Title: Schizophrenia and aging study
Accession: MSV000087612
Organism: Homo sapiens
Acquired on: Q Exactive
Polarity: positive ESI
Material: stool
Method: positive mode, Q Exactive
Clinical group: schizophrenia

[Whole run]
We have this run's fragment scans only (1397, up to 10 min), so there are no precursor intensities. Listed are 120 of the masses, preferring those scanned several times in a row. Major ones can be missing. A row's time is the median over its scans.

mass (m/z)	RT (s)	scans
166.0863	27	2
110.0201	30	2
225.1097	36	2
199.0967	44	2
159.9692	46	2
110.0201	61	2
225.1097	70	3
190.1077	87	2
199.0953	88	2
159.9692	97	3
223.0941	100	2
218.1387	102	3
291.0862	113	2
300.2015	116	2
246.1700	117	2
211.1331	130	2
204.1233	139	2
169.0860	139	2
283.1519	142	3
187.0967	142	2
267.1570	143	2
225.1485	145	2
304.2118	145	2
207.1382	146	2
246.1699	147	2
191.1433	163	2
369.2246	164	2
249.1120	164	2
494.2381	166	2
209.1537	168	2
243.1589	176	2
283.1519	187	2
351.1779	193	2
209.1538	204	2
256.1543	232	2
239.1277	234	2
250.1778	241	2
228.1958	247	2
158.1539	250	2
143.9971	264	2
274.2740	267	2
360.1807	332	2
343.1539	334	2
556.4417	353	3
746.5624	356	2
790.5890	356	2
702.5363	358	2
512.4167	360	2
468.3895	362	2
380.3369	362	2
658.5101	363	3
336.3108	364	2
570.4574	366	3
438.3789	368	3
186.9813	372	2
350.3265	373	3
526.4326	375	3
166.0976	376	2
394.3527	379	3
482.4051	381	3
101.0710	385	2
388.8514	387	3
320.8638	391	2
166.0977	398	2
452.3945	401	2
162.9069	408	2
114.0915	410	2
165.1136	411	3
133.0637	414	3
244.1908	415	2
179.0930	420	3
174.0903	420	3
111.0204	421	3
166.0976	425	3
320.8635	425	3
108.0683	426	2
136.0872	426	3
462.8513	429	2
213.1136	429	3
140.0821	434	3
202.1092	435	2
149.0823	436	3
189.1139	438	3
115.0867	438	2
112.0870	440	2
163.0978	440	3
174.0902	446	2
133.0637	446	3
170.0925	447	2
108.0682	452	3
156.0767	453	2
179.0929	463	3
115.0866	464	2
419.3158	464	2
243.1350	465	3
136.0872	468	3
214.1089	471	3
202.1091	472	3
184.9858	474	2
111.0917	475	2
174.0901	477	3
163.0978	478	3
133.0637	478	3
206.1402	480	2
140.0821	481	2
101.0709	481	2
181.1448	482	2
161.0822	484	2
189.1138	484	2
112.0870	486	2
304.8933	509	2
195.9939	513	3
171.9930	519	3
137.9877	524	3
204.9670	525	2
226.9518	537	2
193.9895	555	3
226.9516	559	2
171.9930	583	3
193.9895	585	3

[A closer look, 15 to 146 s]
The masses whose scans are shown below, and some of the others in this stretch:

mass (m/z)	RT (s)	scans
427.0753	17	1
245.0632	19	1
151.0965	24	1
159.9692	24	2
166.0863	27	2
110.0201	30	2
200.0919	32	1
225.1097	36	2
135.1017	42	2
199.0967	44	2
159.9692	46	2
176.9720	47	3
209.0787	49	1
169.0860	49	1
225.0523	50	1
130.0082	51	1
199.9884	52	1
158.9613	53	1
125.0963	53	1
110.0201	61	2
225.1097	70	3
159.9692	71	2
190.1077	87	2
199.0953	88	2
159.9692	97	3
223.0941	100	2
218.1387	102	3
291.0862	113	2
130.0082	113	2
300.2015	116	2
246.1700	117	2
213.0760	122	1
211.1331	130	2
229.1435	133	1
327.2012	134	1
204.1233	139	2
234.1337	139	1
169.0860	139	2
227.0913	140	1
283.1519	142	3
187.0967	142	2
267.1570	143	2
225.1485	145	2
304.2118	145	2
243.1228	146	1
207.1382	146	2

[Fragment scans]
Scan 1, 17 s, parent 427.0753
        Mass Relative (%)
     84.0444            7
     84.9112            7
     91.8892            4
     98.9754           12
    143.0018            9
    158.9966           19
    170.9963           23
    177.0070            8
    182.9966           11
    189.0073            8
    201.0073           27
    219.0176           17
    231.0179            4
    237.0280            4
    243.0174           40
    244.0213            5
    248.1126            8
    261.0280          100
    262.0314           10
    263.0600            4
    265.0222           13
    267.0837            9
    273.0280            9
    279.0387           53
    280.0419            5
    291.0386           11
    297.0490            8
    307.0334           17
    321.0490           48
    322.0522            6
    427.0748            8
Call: Mass differences fit C6H10O5 to 265.0222. Low-mass fragments fit 84.0444 C4H6NO+.

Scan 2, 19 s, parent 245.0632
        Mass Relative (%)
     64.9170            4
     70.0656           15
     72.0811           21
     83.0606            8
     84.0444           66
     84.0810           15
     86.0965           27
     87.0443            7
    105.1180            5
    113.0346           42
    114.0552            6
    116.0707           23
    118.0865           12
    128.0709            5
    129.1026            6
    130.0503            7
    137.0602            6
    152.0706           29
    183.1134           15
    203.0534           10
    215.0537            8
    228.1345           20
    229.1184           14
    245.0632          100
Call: Mass differences fit CH2O to 215.0537, C2H2O to 203.0534. Low-mass fragments fit 152.0706 C8H10NO2+, 114.0552 C5H8NO2+, 113.0346 C4H5N2O2+, 87.0443 C4H7O2+, 84.0444 C4H6NO+, 83.0606 C4H7N2+, 70.0656 C4H8N+. Possible markers: 84.0444 (glutamate or glutamine fragment), 70.0656 (proline immonium).

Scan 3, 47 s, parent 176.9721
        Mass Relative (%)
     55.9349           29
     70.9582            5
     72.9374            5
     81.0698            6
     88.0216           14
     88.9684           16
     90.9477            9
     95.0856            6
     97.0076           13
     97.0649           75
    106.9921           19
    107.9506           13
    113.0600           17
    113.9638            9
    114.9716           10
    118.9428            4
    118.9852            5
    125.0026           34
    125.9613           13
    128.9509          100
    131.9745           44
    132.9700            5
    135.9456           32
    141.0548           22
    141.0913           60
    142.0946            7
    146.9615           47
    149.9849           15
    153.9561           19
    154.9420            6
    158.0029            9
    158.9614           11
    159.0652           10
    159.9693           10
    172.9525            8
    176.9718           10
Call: Likely inorganic or metal-containing ion.

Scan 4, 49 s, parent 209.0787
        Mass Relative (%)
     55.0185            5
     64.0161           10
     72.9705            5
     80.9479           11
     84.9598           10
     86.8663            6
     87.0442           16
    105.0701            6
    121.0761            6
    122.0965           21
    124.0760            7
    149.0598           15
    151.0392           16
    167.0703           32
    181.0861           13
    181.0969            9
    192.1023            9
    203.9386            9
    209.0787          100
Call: Ion formula probably C9H14NaO4+. This ion alone may not settle the call.

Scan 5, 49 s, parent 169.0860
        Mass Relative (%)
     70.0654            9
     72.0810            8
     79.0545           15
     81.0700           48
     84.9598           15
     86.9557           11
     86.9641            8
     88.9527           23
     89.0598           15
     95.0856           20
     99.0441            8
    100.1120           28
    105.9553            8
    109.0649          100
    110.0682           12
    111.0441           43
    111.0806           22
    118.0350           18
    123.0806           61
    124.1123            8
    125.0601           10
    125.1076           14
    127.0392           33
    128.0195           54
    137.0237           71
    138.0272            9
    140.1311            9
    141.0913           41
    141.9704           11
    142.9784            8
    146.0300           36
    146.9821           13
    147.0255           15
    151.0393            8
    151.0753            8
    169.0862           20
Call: C9H13O3+; most likely C9H12O3 as [M+H]+. No structure assigned.
Annotated peaks:
- m/z 79.0545 C6H7+ (C3H6O3 lost)
- m/z 81.0700 C6H9+ (C3H4O3 lost)
- m/z 89.0598 C4H9O2+ (C5H4O lost)
- m/z 95.0856 C7H11+ (C2H2O3 lost)
- m/z 99.0441 C5H7O2+ (C4H6O lost)
- m/z 109.0649 C7H9O+ (C2H4O2 lost)
- m/z 111.0441 C6H7O2+ (C3H6O lost)
- m/z 111.0806 C7H11O+ (C2H2O2 lost)
- m/z 123.0806 C8H11O+ (CH2O2 lost)
- m/z 125.0601 C7H9O2+ (C2H4O lost)
- m/z 127.0392 C6H7O3+ (C3H6 lost)
- m/z 141.0913 C8H13O2+ (CO lost)
- m/z 151.0753 C9H11O2+ (H2O lost)
- m/z 169.0862 C9H13O3+ (precursor)

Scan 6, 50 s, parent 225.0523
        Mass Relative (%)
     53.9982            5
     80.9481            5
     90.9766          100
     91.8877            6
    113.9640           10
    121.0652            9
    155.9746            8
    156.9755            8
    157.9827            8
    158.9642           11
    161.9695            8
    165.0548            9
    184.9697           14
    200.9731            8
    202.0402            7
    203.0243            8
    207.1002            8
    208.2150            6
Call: Ion formula probably C9H14KO4+. This ion alone may not settle the call.

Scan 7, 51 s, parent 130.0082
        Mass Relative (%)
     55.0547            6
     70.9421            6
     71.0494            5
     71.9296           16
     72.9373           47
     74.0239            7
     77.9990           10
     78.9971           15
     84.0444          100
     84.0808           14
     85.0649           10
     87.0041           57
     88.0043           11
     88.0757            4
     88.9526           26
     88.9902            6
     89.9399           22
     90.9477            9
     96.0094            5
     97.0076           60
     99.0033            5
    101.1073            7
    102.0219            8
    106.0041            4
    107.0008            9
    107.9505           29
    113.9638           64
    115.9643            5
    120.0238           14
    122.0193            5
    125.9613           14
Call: Unknown.

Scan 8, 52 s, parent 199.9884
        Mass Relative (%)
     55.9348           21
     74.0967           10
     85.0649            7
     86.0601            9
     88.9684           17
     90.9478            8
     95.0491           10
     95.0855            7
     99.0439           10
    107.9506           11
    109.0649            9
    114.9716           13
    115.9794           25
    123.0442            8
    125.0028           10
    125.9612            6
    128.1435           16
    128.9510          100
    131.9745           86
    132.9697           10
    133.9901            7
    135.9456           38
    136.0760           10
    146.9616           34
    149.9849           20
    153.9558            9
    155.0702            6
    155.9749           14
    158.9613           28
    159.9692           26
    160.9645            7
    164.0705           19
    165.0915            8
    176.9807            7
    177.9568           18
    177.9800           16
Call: Likely inorganic or metal-containing ion.

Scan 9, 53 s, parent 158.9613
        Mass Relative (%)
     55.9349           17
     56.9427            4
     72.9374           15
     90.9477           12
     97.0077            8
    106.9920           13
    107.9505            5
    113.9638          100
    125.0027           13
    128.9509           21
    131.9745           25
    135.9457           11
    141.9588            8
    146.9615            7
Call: Likely salt cluster ion.

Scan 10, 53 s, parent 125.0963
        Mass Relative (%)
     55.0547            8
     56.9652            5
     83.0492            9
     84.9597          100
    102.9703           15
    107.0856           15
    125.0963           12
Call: C8H13O+; most likely C8H12O as [M+H]+. No structure assigned. Some main peaks are unassigned, so the spectrum may be mixed.

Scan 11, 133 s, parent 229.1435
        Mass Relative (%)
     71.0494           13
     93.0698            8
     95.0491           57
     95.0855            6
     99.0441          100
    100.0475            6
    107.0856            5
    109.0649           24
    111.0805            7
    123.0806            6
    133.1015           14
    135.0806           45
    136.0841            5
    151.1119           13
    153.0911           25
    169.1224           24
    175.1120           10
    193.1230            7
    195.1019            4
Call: C12H21O4+; most likely C12H20O4 as [M+H]+. No structure assigned.
Annotated peaks:
- m/z 71.0494 C4H7O+
- m/z 93.0698 C7H9+
- m/z 95.0491 C6H7O+
- m/z 95.0855 C7H11+
- m/z 99.0441 C5H7O2+
- m/z 107.0856 C8H11+
- m/z 109.0649 C7H9O+
- m/z 111.0805 C7H11O+
- m/z 123.0806 C8H11O+
- m/z 133.1015 C10H13+
- m/z 135.0806 C9H11O+
- m/z 151.1119 C10H15O+ (C2H6O3 lost)
- m/z 153.0911 C9H13O2+ (C3H8O2 lost)
- m/z 169.1224 C10H17O2+ (C2H4O2 lost)
- m/z 175.1120 C12H15O+ (3 H2O lost)
- m/z 193.1230 C12H17O2+ (2 H2O lost)
- m/z 195.1019 C11H15O3+

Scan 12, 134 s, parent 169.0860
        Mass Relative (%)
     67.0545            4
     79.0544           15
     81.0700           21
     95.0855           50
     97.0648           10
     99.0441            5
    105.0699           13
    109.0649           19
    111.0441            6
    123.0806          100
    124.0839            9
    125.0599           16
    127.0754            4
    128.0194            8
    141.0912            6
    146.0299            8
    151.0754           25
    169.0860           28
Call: The ion is C9H13O3+.
Annotated peaks:
- m/z 67.0545 C5H7+
- m/z 79.0544 C6H7+ (C3H6O3 lost)
- m/z 81.0700 C6H9+ (C3H4O3 lost)
- m/z 95.0855 C7H11+ (C2H2O3 lost)
- m/z 97.0648 C6H9O+ (C3H4O2 lost)
- m/z 99.0441 C5H7O2+ (C4H6O lost)
- m/z 105.0699 C8H9+ (CH2O2 + H2O lost)
- m/z 109.0649 C7H9O+ (C2H4O2 lost)
- m/z 111.0441 C6H7O2+ (C3H6O lost)
- m/z 123.0806 C8H11O+ (CH2O2 lost)
- m/z 125.0599 C7H9O2+ (C2H4O lost)
- m/z 127.0754 C7H11O2+ (C2H2O lost)
- m/z 141.0912 C8H13O2+ (CO lost)
- m/z 151.0754 C9H11O2+ (H2O lost)
- m/z 169.0860 C9H13O3+ (precursor)

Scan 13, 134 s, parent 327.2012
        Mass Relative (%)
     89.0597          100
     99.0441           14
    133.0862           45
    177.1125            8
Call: heptaethylene glycol, OCCOCCOCCOCCOCCOCCOCCO; C14H30O8, [M+H]+. No standard was run.
Annotated peaks:
- m/z 89.0597 C4H9O2+ (*CCOCCO)
- m/z 99.0441 C5H7O2+
- m/z 133.0862 C6H13O3+ (*CCOCCOCCO)
- m/z 177.1125 C8H17O4+ (*CCOCCOCCOCCO)
Chance of each structure for C14H30O8 [M+H]+:
- 99% heptaethylene glycol, OCCOCCOCCOCCOCCOCCOCCO
- 1% something else

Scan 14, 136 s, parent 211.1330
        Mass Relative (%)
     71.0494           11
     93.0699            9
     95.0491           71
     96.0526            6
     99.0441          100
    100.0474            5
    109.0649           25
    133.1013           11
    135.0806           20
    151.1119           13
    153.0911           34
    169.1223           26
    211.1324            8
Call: Elutes with scan 11, and the two masses fit one molecule, C12H20O4, as [M+H]+ there and [M+H-H2O]+ here. The ion is then C12H19O3+.
Annotated peaks:
- m/z 71.0494 C4H7O+
- m/z 93.0699 C7H9+
- m/z 95.0491 C6H7O+
- m/z 99.0441 C5H7O2+
- m/z 109.0649 C7H9O+
- m/z 133.1013 C10H13+ (C2H6O3 lost)
- m/z 135.0806 C9H11O+ (C3H8O2 lost)
- m/z 151.1119 C10H15O+ (C2H4O2 lost)
- m/z 153.0911 C9H13O2+ (C3H6O lost)
- m/z 169.1223 C10H17O2+ (C2H2O lost)
- m/z 211.1324 C12H19O3+ (precursor)

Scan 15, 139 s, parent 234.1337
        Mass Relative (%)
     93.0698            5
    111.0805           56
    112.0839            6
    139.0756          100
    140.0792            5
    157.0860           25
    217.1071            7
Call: C10H20NO5+; most likely C10H16O5 as [M+NH4]+. No structure assigned.
Annotated peaks:
- m/z 93.0698 C7H9+
- m/z 111.0805 C7H11O+
- m/z 139.0756 C8H11O2+
- m/z 157.0860 C8H13O3+ (C2H7NO2 lost)
- m/z 217.1071 C10H17O5+ (NH3 lost)

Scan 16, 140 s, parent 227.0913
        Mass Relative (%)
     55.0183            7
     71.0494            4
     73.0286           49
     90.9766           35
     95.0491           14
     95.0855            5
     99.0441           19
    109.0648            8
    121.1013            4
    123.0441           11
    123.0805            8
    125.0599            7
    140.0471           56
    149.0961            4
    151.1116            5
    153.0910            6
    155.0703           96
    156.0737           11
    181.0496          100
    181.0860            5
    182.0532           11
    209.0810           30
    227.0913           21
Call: C11H15O5+; most likely C11H14O5 as [M+H]+. No structure assigned. Likely class: Organooxygen compounds.
Annotated peaks:
- m/z 55.0183 C3H3O+
- m/z 71.0494 C4H7O+
- m/z 73.0286 C3H5O2+
- m/z 95.0491 C6H7O+
- m/z 95.0855 C7H11+
- m/z 99.0441 C5H7O2+
- m/z 109.0648 C7H9O+
- m/z 121.1013 C9H13+
- m/z 123.0441 C7H7O2+
- m/z 123.0805 C8H11O+
- m/z 125.0599 C7H9O2+
- m/z 140.0471 C7H8O3+•
- m/z 149.0961 C10H13O+ (CH2O4 lost)
- m/z 153.0910 C9H13O2+ (C2H2O3 lost)
- m/z 155.0703 C8H11O3+ (C3H4O2 lost)
- m/z 181.0496 C9H9O4+ (C2H6O lost)
- m/z 181.0860 C10H13O3+ (CH2O2 lost)
- m/z 209.0810 C11H13O4+ (H2O lost)
- m/z 227.0913 C11H15O5+ (precursor)
Chance of each structure for C11H14O5 [M+H]+:
- 44% COc1cc(C(=O)CCO)cc(OC)c1O
- 3% COc1cc(C(=O)CCO)cc(CO)c1O
- 53% something else

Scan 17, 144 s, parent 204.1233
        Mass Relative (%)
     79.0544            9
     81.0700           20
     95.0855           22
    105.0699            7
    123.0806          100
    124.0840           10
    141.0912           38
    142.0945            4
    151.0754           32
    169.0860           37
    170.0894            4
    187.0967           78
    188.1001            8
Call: C9H18NO4+; most likely C9H14O4 as [M+NH4]+. No structure assigned.
Annotated peaks:
- m/z 79.0544 C6H7+
- m/z 81.0700 C6H9+
- m/z 95.0855 C7H11+
- m/z 105.0699 C8H9+
- m/z 123.0806 C8H11O+
- m/z 141.0912 C8H13O2+ (CH5NO2 lost)
- m/z 151.0754 C9H11O2+ (2 H2O + NH3 lost)
- m/z 169.0860 C9H13O3+ (H2O + NH3 lost)
- m/z 187.0967 C9H15O4+ (NH3 lost)

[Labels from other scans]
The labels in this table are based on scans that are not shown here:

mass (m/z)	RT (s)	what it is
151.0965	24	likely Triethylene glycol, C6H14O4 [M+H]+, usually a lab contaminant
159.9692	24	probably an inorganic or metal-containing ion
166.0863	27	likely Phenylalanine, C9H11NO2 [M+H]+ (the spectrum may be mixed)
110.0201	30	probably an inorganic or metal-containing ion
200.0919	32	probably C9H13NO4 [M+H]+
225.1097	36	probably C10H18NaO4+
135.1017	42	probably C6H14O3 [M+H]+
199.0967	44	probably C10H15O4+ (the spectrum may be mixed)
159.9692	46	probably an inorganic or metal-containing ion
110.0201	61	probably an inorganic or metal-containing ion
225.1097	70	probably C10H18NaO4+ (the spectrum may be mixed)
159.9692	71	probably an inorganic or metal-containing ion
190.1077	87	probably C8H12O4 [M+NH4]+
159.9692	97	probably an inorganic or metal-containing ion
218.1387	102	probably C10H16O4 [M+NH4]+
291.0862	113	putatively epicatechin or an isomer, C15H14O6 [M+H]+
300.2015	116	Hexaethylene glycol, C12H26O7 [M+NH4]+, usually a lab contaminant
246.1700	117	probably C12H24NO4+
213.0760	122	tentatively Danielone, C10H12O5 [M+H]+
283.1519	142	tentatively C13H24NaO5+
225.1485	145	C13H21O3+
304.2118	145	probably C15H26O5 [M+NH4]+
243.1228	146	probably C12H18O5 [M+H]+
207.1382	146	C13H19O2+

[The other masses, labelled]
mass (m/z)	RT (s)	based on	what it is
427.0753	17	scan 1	unknown
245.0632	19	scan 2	unknown
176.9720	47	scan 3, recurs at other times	probably an inorganic or metal-containing ion (perhaps background, or a peak's tail)
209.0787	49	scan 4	tentatively C9H14NaO4+
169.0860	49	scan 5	probably C9H12O3 [M+H]+
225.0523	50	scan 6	tentatively C9H14KO4+
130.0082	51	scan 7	unknown
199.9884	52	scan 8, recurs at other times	probably an inorganic or metal-containing ion (perhaps background, or a peak's tail)
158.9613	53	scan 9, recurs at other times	probably a salt cluster ion (perhaps background, or a peak's tail)
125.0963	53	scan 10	probably C8H12O [M+H]+ (the spectrum may be mixed)
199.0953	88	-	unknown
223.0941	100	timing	probably [M+Na]+ of the molecule that gives 218.1387 (C10H16O4)
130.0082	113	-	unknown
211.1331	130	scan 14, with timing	probably [M+H-H2O]+ of the molecule that gives 229.1435 (C12H20O4)
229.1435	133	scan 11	probably C12H20O4 [M+H]+
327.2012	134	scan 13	heptaethylene glycol, C14H30O8 [M+H]+, usually a lab contaminant
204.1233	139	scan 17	probably C9H14O4 [M+NH4]+
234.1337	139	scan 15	probably C10H16O5 [M+NH4]+
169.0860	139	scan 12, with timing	probably [M+H-H2O]+ of the molecule that gives 204.1233 (C9H14O4)
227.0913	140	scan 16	probably C11H14O5 [M+H]+
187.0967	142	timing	probably [M+H]+ of the molecule that gives 204.1233 (C9H14O4)
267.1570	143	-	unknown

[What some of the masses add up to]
- At 102 s, 2 masses probably come from one molecule, C10H16O4: 218.1387 [M+NH4]+ and 223.0941 [M+Na]+.
- At 133 s, 2 masses probably come from one molecule, C12H20O4: 229.1435 [M+H]+ and 211.1331 [M+H-H2O]+.
- At 139 s, 3 masses probably come from one molecule, C9H14O4: 204.1233 [M+NH4]+, 187.0967 [M+H]+ and 169.0860 [M+H-H2O]+.